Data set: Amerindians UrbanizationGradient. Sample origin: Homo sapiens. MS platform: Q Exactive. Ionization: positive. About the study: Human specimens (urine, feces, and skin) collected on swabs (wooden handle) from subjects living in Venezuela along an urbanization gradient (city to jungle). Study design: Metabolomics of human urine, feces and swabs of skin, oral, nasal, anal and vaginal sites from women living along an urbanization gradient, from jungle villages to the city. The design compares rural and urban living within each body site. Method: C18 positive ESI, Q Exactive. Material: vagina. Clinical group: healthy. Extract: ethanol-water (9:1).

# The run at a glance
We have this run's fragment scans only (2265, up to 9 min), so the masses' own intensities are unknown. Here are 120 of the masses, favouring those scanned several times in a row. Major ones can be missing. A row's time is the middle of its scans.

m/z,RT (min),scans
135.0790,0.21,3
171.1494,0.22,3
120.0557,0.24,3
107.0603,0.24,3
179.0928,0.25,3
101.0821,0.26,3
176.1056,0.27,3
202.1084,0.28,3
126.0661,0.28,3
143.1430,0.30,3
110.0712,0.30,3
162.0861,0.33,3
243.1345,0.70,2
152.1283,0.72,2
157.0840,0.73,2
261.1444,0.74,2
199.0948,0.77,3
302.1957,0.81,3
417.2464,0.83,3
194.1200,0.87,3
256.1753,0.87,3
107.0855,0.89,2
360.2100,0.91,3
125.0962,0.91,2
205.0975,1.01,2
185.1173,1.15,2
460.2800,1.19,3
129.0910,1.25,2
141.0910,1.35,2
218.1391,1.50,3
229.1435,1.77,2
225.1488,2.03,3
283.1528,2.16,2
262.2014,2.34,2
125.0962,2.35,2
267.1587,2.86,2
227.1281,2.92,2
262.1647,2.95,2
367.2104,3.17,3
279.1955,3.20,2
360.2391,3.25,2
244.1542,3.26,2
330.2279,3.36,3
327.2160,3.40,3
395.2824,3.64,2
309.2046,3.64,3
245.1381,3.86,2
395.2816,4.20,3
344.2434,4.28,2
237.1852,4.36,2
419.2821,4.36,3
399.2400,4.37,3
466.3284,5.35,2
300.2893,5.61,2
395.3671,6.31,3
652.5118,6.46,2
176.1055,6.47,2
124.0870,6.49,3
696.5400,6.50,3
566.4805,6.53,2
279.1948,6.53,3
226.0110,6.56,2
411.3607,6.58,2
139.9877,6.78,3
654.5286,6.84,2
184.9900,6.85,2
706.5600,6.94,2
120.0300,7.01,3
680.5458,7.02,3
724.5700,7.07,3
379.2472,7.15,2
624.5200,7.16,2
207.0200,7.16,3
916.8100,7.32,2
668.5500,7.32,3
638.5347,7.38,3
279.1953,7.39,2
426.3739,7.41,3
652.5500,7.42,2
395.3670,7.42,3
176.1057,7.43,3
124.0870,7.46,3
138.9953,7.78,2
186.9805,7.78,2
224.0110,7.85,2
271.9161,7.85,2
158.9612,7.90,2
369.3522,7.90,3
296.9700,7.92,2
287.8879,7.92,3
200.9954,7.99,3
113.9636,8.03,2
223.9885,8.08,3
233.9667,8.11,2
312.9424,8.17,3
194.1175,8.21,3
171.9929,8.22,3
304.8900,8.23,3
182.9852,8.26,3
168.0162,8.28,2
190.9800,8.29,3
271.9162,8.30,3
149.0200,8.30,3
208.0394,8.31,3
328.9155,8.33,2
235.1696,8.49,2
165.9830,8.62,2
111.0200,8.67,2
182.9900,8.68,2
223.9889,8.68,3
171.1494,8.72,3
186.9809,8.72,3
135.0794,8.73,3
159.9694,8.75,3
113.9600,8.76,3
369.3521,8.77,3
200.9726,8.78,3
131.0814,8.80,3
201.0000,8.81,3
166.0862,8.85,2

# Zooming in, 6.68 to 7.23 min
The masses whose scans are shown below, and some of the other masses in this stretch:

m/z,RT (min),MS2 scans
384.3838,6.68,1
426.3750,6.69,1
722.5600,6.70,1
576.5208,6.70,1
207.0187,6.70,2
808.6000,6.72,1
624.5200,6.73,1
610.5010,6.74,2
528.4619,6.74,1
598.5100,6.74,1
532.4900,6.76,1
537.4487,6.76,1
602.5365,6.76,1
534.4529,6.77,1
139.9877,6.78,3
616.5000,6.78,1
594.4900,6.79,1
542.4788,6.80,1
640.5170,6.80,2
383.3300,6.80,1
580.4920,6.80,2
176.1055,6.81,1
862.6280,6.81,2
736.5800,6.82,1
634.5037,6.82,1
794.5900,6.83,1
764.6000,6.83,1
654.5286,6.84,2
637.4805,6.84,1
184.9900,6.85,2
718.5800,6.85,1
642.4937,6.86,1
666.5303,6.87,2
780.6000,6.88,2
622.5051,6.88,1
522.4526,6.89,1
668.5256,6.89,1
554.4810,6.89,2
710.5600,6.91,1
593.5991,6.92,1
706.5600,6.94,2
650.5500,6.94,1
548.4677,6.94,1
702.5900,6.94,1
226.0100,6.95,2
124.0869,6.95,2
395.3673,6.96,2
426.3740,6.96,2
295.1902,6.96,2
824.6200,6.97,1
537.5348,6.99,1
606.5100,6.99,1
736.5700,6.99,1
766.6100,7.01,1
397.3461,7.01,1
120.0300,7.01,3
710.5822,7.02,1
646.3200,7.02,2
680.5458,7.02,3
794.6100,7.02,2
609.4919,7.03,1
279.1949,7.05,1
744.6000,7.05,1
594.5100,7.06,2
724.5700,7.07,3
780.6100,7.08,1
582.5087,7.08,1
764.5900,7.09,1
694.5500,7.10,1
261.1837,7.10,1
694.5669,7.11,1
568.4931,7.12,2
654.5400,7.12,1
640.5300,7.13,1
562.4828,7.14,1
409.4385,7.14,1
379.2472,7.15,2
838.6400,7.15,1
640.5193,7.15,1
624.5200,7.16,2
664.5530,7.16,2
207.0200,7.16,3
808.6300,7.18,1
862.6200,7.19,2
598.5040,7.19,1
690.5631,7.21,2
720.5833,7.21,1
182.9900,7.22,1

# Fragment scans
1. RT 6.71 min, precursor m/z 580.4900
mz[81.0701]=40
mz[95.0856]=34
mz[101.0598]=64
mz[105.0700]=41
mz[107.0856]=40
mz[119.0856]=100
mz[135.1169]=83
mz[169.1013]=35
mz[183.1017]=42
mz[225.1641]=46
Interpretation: Best ion formula, uncertain: C33H67NNaO5+. This ion alone may not settle the call.
Peak formulas, by exact mass:
  81.0701 C6H9+
  95.0856 C7H11+
  101.0598 C5H9O2+
  105.0700 C8H9+
  107.0856 C8H11+
  119.0856 C9H11+
  135.1169 C10H15+
  169.1013 C13H13+
  183.1017 C10H15O3+
  225.1641 C17H21+

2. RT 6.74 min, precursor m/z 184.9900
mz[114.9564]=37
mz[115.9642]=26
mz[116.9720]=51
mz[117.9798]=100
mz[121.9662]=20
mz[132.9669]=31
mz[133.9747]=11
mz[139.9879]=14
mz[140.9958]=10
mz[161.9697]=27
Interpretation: Reads as inorganic or metal-containing ion.

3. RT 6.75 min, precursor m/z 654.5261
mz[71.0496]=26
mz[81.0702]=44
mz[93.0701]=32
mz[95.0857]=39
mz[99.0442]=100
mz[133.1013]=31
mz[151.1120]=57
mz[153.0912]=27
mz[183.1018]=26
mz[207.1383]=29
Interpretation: C38H72NO7+; most likely C38H68O7 as [M+NH4]+. No structure assigned.
Peak formulas, by exact mass:
  71.0496 C4H7O+
  81.0702 C6H9+
  93.0701 C7H9+
  95.0857 C7H11+
  99.0442 C5H7O2+
  151.1120 C10H15O+
  153.0912 C9H13O2+
  183.1018 C10H15O3+
  207.1383 C13H19O2+

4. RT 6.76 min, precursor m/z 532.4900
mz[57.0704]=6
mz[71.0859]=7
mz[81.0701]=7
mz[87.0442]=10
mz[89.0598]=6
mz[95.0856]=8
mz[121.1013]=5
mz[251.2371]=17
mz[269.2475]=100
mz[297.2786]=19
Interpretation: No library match. No formula scored well. Fragments with one fitting formula: 95.0856 C7H11+, 89.0598 C4H9O2+, 87.0442 C4H7O2+, 81.0701 C6H9+, 71.0859 C5H11+, 57.0704 C4H9+.

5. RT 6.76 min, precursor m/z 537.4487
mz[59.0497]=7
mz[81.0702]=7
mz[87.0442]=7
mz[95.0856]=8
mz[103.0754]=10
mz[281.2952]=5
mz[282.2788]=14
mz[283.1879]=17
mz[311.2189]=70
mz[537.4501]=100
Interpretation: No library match. Ranked ion formulas (unconfirmed): C31H62NaO5+ 0.09. Fragments with one fitting formula: 103.0754 C5H11O2+, 95.0856 C7H11+, 87.0442 C4H7O2+, 81.0702 C6H9+, 59.0497 C3H7O+.

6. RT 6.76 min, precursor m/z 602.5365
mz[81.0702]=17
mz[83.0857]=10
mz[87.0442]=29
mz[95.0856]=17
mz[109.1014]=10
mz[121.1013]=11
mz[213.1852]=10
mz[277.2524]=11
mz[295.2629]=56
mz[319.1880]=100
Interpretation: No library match. No formula scored well. Fragments with one fitting formula: 109.1014 C8H13+, 95.0856 C7H11+, 87.0442 C4H7O2+, 83.0857 C6H11+, 81.0702 C6H9+.

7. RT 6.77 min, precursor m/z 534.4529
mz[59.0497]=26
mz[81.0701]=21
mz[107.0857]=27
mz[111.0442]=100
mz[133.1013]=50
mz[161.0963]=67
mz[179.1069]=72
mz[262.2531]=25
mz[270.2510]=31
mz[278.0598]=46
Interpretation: Composition C33H60NO4+; not identified further.
Peak formulas, by exact mass:
  59.0497 C3H7O+
  81.0701 C6H9+
  107.0857 C8H11+
  111.0442 C6H7O2+
  161.0963 C11H13O+
  179.1069 C11H15O2+
  262.2531 C18H32N+

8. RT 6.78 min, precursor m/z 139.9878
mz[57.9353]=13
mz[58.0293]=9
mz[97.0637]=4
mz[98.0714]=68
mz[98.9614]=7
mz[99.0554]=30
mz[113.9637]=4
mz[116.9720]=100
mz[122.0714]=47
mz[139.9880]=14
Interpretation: Reads as inorganic or metal-containing ion. This scan alone may not settle the call.

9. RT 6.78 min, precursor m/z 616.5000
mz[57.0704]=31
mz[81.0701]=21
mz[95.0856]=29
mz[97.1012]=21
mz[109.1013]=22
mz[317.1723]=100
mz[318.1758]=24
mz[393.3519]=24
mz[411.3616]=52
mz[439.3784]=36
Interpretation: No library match. No formula scored well. Fragments with one fitting formula: 109.1013 C8H13+, 97.1012 C7H13+, 95.0856 C7H11+, 81.0701 C6H9+, 57.0704 C4H9+.

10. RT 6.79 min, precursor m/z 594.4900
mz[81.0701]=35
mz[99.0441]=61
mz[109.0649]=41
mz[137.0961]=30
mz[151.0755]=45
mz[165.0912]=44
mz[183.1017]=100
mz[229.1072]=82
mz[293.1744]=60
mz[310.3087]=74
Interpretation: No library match. No formula scored well. Fragments with one fitting formula: 109.0649 C7H9O+, 81.0701 C6H9+.

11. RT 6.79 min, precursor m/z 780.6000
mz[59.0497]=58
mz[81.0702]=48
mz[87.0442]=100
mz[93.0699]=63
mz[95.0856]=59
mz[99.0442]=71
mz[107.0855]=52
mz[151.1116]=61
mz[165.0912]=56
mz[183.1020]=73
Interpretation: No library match. No formula scored well. Fragments with one fitting formula: 107.0855 C8H11+, 99.0442 C5H7O2+, 95.0856 C7H11+, 93.0699 C7H9+, 87.0442 C4H7O2+, 81.0702 C6H9+, 59.0497 C3H7O+.

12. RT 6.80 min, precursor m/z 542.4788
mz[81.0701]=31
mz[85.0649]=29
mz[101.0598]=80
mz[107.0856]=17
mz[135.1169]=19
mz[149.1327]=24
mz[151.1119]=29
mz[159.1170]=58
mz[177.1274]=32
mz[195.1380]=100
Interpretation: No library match. Ranked ion formulas (unconfirmed): C32H64NO5+ 0.90. Top candidate: [M+NH4]+ of C32H60O5. Assuming C32H64NO5+: fragment formulas: 195.1380 C12H19O2+, 177.1274 C12H17O+, 159.1170 C12H15+, 151.1119 C10H15O+, 149.1327 C11H17+, 135.1169 C10H15+, 107.0856 C8H11+, 101.0598 C5H9O2+, 85.0649 C5H9O+, 81.0701 C6H9+.

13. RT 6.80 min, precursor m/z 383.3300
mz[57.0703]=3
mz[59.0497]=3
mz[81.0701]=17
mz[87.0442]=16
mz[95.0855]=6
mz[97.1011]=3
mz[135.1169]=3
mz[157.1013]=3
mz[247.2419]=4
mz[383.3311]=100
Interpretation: Composition C27H43O+; not identified further. Class: Steroids and steroid derivatives.
Peak formulas, by exact mass:
  57.0703 C4H9+
  59.0497 C3H7O+
  81.0701 C6H9+
  95.0855 C7H11+
  97.1011 C7H13+
  135.1169 C10H15+
  157.1013 C12H13+
  247.2419 C18H31+
  383.3311 C27H43O+ precursor
Chance of each structure for C27H42O [M+H]+:
  3,5-cholestadien-7-one, CC(C)CCCC(C)C1CCC2C3C(=O)C=C4C=CCCC4(C)C3CCC12C, p=21%
  Cholest-4,6-Dien-3-One, CC(C)CCCC(C)C1CCC2C3C=CC4=CC(=O)CCC4(C)C3CCC12C, p=10%
  not listed, p=69%

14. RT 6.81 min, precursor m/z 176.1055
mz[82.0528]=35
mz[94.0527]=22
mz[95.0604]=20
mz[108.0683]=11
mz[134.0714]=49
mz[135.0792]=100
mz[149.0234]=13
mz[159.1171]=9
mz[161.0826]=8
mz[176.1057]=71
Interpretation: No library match. No formula scored well. Fragments with one fitting formula: 134.0714 C7H8N3+.

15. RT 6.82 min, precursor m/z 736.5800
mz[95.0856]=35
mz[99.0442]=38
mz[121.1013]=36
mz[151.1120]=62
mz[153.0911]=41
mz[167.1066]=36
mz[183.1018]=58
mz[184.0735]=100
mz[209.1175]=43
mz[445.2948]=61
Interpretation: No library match. No formula scored well. Fragments with one fitting formula: 151.1120 C10H15O+, 99.0442 C5H7O2+, 95.0856 C7H11+.

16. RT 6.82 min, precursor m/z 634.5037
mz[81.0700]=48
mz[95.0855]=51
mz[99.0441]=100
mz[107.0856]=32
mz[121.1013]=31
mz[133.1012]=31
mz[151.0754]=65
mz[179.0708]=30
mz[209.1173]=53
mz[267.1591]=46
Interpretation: Best ion formula, uncertain: C38H68NO6+. This ion alone may not settle the call.
Peak formulas, by exact mass:
  81.0700 C6H9+
  95.0855 C7H11+
  99.0441 C5H7O2+
  107.0856 C8H11+
  151.0754 C9H11O2+
  179.0708 C10H11O3+
  209.1173 C12H17O3+
  267.1591 C15H23O4+

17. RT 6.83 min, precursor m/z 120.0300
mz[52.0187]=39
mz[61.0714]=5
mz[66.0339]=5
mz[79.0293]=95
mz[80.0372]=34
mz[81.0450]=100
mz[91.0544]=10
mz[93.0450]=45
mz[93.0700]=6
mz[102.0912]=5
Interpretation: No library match. No formula scored well. Fragments with one fitting formula: 81.0450 C4H5N2+, 52.0187 C3H2N+.

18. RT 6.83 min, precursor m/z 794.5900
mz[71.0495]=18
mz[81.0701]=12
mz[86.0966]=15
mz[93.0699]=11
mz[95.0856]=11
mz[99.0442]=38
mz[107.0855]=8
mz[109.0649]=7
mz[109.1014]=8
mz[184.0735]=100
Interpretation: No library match. No formula scored well. Fragments with one fitting formula: 109.1014 C8H13+, 107.0855 C8H11+, 99.0442 C5H7O2+, 95.0856 C7H11+, 93.0699 C7H9+, 86.0966 C5H12N+, 81.0701 C6H9+, 71.0495 C4H7O+.

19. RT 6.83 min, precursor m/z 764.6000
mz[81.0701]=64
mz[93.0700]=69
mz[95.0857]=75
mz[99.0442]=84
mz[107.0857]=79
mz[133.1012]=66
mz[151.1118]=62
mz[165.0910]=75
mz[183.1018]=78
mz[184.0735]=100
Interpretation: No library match. No formula scored well. Fragments with one fitting formula: 107.0857 C8H11+, 99.0442 C5H7O2+, 95.0857 C7H11+, 93.0700 C7H9+, 81.0701 C6H9+.

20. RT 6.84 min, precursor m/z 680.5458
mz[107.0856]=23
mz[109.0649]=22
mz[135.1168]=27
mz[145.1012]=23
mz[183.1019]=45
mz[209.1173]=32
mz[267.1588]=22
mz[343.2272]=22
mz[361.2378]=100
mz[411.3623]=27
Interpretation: Best ion formula, uncertain: C40H74NO7+. This ion alone may not settle the call.
Peak formulas, by exact mass:
  107.0856 C8H11+
  109.0649 C7H9O+
  135.1168 C10H15+
  145.1012 C11H13+
  183.1019 C10H15O3+
  209.1173 C12H17O3+
  267.1588 C15H23O4+
  343.2272 C22H31O3+
  361.2378 C22H33O4+

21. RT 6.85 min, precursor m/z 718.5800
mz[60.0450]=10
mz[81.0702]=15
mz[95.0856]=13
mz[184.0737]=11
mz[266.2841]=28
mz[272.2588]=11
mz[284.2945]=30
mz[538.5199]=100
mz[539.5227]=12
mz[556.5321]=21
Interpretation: C40H80NO9+; most likely C40H79NO9 as [M+H]+. No structure assigned.
Peak formulas, by exact mass:
  60.0450 C2H6NO+
  81.0702 C6H9+
  95.0856 C7H11+
  266.2841 C18H36N+
  272.2588 C16H34NO2+
  284.2945 C18H38NO+
  538.5199 C34H68NO3+
  556.5321 C34H70NO4+

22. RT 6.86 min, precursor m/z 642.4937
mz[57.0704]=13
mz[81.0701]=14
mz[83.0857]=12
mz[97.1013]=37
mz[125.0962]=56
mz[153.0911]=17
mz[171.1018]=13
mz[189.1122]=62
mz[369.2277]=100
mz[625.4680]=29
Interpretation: C36H68NO8+; most likely C36H64O8 as [M+NH4]+. No structure assigned. This ion alone may not settle the call.
Peak formulas, by exact mass:
  57.0704 C4H9+
  81.0701 C6H9+
  83.0857 C6H11+
  97.1013 C7H13+
  153.0911 C9H13O2+
  171.1018 C9H15O3+
  189.1122 C9H17O4+
  369.2277 C20H33O6+
  625.4680 C36H65O8+ (loss of NH3)

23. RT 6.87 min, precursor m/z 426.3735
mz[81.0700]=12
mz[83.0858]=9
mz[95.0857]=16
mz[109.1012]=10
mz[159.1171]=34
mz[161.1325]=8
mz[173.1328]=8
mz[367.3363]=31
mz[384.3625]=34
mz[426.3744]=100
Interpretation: Best ion formula, uncertain: C29H48NO+. Class: Steroids and steroid derivatives.
Peak formulas, by exact mass:
  81.0700 C6H9+
  83.0858 C6H11+
  95.0857 C7H11+
  109.1012 C8H13+
  159.1171 C12H15+
  161.1325 C12H17+
  173.1328 C13H17+
  367.3363 C27H43+ (loss of C2H5NO)
  384.3625 C27H46N+ (loss of C2H2O)
  426.3744 C29H48NO+ precursor
Chance of each structure:
  CC(=O)NC1CCC2(C)C(=CC=C3C2CCC2(C)C3CCC2C(C)CCCC(C)C)C1 as [M+H]+, p=7%
  CC(=O)NC1CC2C3CCC(C(C)CCCC(C)C)C3(C)CCC2C2(C)CCC(O)CC12O as [M+H-2H2O]+, p=4%
  not listed, p=89%

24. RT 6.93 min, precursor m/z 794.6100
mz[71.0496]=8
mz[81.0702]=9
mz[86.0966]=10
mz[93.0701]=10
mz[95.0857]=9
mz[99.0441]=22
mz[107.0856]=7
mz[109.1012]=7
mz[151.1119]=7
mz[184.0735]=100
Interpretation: [M+H]+ of PC O-38:5, C46H84NO7P (rule-based lipid annotation). Sum composition; the individual chains are not resolved.
Peak formulas, by exact mass:
  71.0496 C4H7O+
  81.0702 C6H9+
  86.0966 C5H12N+
  93.0701 C7H9+
  95.0857 C7H11+
  99.0441 C5H7O2+
  107.0856 C8H11+
  109.1012 C8H13+
  151.1119 C10H15O+
  184.0735 C5H15NO4P+

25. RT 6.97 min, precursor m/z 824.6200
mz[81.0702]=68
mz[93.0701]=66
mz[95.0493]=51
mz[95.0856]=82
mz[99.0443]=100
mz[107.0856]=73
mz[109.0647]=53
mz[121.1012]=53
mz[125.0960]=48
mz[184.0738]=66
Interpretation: The ion is best explained as C47H87NO8P+.
Peak formulas, by exact mass:
  81.0702 C6H9+
  93.0701 C7H9+
  95.0493 C6H7O+
  95.0856 C7H11+
  99.0443 C5H7O2+
  107.0856 C8H11+
  109.0647 C7H9O+
  184.0738 C5H15NO4P+

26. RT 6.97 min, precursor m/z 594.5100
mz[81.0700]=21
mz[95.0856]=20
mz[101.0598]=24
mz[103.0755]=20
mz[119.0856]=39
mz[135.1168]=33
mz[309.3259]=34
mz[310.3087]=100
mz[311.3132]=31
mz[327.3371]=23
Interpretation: Best ion formula, uncertain: C36H68NO5+. This scan alone may not settle the call.
Peak formulas, by exact mass:
  81.0700 C6H9+
  95.0856 C7H11+
  101.0598 C5H9O2+
  103.0755 C5H11O2+
  119.0856 C9H11+
  135.1168 C10H15+

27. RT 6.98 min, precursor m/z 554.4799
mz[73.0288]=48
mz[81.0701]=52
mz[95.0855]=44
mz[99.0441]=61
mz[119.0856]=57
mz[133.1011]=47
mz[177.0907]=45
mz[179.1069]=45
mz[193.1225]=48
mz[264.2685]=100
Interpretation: C33H64NO5+; most likely C33H63NO5 as [M+H]+. No structure assigned. Class: Carboxylic acids and derivatives. This scan alone may not settle the call.
Peak formulas, by exact mass:
  73.0288 C3H5O2+
  81.0701 C6H9+
  95.0855 C7H11+
  99.0441 C5H7O2+
  119.0856 C9H11+
  177.0907 C11H13O2+
  179.1069 C11H15O2+
  193.1225 C12H17O2+
  264.2685 C18H34N+
Chance of each structure for C33H63NO5 [M+H]+:
  Topostin B-553, CCCCCCCCCCCCCC(CC(=O)NCC(=O)O)OC(=O)CCCCCCCCCCCC(C)C, p=12%
  CC(C)CCCCCCCCCCCC(=O)OC(CCCCCCCCCCC(C)C)CC(=O)NCC(=O)O, p=10%
  not listed, p=78%

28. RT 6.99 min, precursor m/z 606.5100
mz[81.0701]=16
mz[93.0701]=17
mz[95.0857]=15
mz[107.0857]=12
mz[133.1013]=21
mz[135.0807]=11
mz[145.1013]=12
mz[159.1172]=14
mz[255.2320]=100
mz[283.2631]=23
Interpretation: C37H68NO5+; most likely C37H64O5 as [M+NH4]+. No structure assigned.
Peak formulas, by exact mass:
  81.0701 C6H9+
  93.0701 C7H9+
  95.0857 C7H11+
  107.0857 C8H11+
  135.0807 C9H11O+
  145.1013 C11H13+
  159.1172 C12H15+
  255.2320 C16H31O2+
  283.2631 C18H35O2+

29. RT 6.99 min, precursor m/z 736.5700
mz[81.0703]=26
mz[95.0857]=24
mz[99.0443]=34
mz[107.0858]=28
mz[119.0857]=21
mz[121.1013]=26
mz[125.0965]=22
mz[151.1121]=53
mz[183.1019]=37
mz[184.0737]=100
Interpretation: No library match. No formula scored well. Fragments with one fitting formula: 151.1121 C10H15O+, 119.0857 C9H11+, 107.0858 C8H11+, 99.0443 C5H7O2+, 95.0857 C7H11+, 81.0703 C6H9+.

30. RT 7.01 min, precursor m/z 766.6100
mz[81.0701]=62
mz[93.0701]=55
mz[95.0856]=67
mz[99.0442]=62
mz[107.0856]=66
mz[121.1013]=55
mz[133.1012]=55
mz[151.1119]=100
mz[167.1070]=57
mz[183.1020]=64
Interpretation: Best ion formula, uncertain: C45H85NO6P+. This ion alone may not settle the call.
Peak formulas, by exact mass:
  81.0701 C6H9+
  93.0701 C7H9+
  95.0856 C7H11+
  99.0442 C5H7O2+
  107.0856 C8H11+
  151.1119 C10H15O+
  167.1070 C10H15O2+
  183.1020 C10H15O3+

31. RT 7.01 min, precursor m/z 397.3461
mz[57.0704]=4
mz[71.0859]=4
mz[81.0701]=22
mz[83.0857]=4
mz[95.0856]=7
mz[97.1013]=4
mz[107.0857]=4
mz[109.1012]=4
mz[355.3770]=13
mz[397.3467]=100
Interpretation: C28H45O+; most likely C28H44O as [M+H]+. No structure assigned. Class: Steroids and steroid derivatives.
Peak formulas, by exact mass:
  57.0704 C4H9+
  71.0859 C5H11+
  81.0701 C6H9+
  83.0857 C6H11+
  95.0856 C7H11+
  97.1013 C7H13+
  107.0857 C8H11+
  109.1012 C8H13+
  397.3467 C28H45O+ precursor
Chance of each structure for C28H44O [M+H]+:
  campesta-3,5-dien-7-one, CC(C)C(C)CCC(C)C1CCC2C3C(=O)C=C4C=CCCC4(C)C3CCC12C, p=10%
  not listed, p=90%

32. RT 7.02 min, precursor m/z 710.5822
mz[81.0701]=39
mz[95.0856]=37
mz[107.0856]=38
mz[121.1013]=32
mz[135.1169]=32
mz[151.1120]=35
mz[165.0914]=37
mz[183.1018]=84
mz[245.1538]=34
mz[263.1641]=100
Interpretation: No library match. No formula scored well. Fragments with one fitting formula: 151.1120 C10H15O+, 135.1169 C10H15+, 107.0856 C8H11+, 95.0856 C7H11+, 81.0701 C6H9+.

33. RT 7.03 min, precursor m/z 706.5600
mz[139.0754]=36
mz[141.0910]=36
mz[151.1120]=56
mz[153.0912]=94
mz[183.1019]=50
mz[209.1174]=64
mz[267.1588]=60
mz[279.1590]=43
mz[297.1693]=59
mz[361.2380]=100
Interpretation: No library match. Ranked ion formulas (unconfirmed): C42H76NO7+ 0.56. Top candidate: [M+H]+ of C42H75NO7. Assuming C42H76NO7+: fragment formulas: 361.2380 C22H33O4+, 297.1693 C16H25O5+, 279.1590 C16H23O4+, 267.1588 C15H23O4+, 209.1174 C12H17O3+, 183.1019 C10H15O3+, 153.0912 C9H13O2+, 151.1120 C10H15O+, 141.0910 C8H13O2+, 139.0754 C8H11O2+.

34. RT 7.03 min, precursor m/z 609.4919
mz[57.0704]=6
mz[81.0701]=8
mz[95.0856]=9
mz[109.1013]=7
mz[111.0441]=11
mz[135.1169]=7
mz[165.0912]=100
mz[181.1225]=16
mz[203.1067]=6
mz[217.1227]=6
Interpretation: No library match. Ranked ion formulas (unconfirmed): C33H69O9+ 0.11. Fragments with one fitting formula: 135.1169 C10H15+, 109.1013 C8H13+, 95.0856 C7H11+, 81.0701 C6H9+, 57.0704 C4H9+.

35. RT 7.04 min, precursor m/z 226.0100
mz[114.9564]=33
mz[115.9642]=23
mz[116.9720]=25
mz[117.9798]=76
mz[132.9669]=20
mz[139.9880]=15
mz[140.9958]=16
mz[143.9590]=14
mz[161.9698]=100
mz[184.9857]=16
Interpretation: Reads as inorganic or metal-containing ion.

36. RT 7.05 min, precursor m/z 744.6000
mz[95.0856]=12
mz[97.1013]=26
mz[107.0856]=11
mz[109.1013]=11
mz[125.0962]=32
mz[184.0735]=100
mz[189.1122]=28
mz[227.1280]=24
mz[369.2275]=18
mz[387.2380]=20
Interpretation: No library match. No formula scored well. Fragments with one fitting formula: 109.1013 C8H13+, 107.0856 C8H11+, 97.1013 C7H13+, 95.0856 C7H11+.

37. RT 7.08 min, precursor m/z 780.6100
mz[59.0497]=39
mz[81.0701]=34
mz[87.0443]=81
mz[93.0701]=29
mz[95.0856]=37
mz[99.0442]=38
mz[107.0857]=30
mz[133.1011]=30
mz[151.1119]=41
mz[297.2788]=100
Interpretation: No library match. No formula scored well. Fragments with one fitting formula: 151.1119 C10H15O+, 107.0857 C8H11+, 99.0442 C5H7O2+, 95.0856 C7H11+, 93.0701 C7H9+, 87.0443 C4H7O2+, 81.0701 C6H9+, 59.0497 C3H7O+.

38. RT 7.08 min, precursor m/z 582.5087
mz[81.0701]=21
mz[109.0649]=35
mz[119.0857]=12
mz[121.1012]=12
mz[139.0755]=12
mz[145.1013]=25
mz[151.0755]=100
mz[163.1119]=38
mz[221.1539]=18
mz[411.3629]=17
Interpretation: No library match. Ranked ion formulas (unconfirmed): C35H68NO5+ 0.82. Top candidate: [M+NH4]+ of C35H64O5. Assuming C35H68NO5+: fragments: 221.1539 C14H21O2+, 163.1119 C11H15O+, 151.0755 C9H11O2+, 145.1013 C11H13+, 139.0755 C8H11O2+, 119.0857 C9H11+, 109.0649 C7H9O+, 81.0701 C6H9+.

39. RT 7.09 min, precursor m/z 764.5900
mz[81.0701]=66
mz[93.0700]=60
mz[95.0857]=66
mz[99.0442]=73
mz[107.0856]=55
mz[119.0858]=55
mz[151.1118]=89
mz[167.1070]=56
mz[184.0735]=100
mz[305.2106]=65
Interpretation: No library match. No formula scored well. Fragments with one fitting formula: 119.0858 C9H11+, 107.0856 C8H11+, 99.0442 C5H7O2+, 95.0857 C7H11+, 93.0700 C7H9+, 81.0701 C6H9+.

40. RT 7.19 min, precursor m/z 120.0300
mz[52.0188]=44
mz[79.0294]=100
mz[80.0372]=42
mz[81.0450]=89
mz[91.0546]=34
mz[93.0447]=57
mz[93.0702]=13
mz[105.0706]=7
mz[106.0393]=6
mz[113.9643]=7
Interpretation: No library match. No formula scored well. Fragments with one fitting formula: 81.0450 C4H5N2+, 52.0188 C3H2N+.

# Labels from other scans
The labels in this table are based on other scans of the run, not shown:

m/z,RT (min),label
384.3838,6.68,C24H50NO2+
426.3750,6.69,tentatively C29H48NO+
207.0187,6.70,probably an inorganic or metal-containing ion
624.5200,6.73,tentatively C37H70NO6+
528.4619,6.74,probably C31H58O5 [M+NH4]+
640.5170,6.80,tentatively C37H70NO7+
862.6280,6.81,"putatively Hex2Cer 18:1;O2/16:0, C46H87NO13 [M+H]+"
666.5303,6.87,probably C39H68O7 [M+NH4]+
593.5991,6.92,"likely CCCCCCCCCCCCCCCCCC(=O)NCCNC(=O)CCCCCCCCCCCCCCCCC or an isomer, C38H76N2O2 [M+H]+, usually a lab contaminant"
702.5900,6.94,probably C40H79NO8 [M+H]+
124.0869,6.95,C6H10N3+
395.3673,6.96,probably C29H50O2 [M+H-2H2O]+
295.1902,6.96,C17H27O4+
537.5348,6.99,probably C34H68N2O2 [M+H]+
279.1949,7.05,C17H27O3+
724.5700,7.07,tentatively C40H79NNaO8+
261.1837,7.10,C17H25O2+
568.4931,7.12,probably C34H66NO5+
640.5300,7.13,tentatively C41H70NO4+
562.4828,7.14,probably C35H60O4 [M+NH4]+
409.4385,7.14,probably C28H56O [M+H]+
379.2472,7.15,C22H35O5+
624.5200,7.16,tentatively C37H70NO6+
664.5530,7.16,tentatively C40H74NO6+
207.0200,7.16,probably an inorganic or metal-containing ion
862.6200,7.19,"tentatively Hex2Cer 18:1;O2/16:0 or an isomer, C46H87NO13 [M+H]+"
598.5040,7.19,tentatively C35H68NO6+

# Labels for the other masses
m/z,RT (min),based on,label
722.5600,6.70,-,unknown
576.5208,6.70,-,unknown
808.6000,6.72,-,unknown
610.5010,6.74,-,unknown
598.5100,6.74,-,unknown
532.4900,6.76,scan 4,unknown
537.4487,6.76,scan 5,unknown
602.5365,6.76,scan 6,unknown
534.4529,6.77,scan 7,C33H60NO4+
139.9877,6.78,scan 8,probably an inorganic or metal-containing ion
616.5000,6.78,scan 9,unknown
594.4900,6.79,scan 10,unknown
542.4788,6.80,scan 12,unknown
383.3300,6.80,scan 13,C27H43O+
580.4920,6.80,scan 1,tentatively C33H67NNaO5+
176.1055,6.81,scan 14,unknown
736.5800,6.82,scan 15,unknown
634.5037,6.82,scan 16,tentatively C38H68NO6+
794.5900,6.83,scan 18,unknown
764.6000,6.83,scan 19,unknown
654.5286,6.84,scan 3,probably C38H68O7 [M+NH4]+
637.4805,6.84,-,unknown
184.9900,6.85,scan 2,probably an inorganic or metal-containing ion
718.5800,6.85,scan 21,probably C40H79NO9 [M+H]+
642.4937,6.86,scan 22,probably C36H64O8 [M+NH4]+
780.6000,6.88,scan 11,unknown
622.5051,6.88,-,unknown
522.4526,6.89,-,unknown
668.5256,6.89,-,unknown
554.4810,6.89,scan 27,probably C33H63NO5 [M+H]+
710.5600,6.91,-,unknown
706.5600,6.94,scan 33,unknown
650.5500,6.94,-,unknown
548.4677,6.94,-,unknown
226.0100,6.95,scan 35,probably an inorganic or metal-containing ion
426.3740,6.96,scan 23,tentatively C29H48NO+
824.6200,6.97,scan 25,C47H87NO8P+
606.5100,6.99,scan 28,probably C37H64O5 [M+NH4]+
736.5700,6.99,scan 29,unknown
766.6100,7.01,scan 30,tentatively C45H85NO6P+
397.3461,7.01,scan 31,probably C28H44O [M+H]+
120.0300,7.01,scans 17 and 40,unknown
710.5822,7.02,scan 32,unknown
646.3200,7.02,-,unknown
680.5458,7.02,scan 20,tentatively C40H74NO7+
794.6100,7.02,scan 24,"PC O-38:5, C46H84NO7P [M+H]+"
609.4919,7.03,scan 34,unknown
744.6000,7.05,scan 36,unknown
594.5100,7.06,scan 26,tentatively C36H68NO5+
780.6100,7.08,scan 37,unknown
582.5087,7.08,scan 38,unknown
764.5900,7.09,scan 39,unknown
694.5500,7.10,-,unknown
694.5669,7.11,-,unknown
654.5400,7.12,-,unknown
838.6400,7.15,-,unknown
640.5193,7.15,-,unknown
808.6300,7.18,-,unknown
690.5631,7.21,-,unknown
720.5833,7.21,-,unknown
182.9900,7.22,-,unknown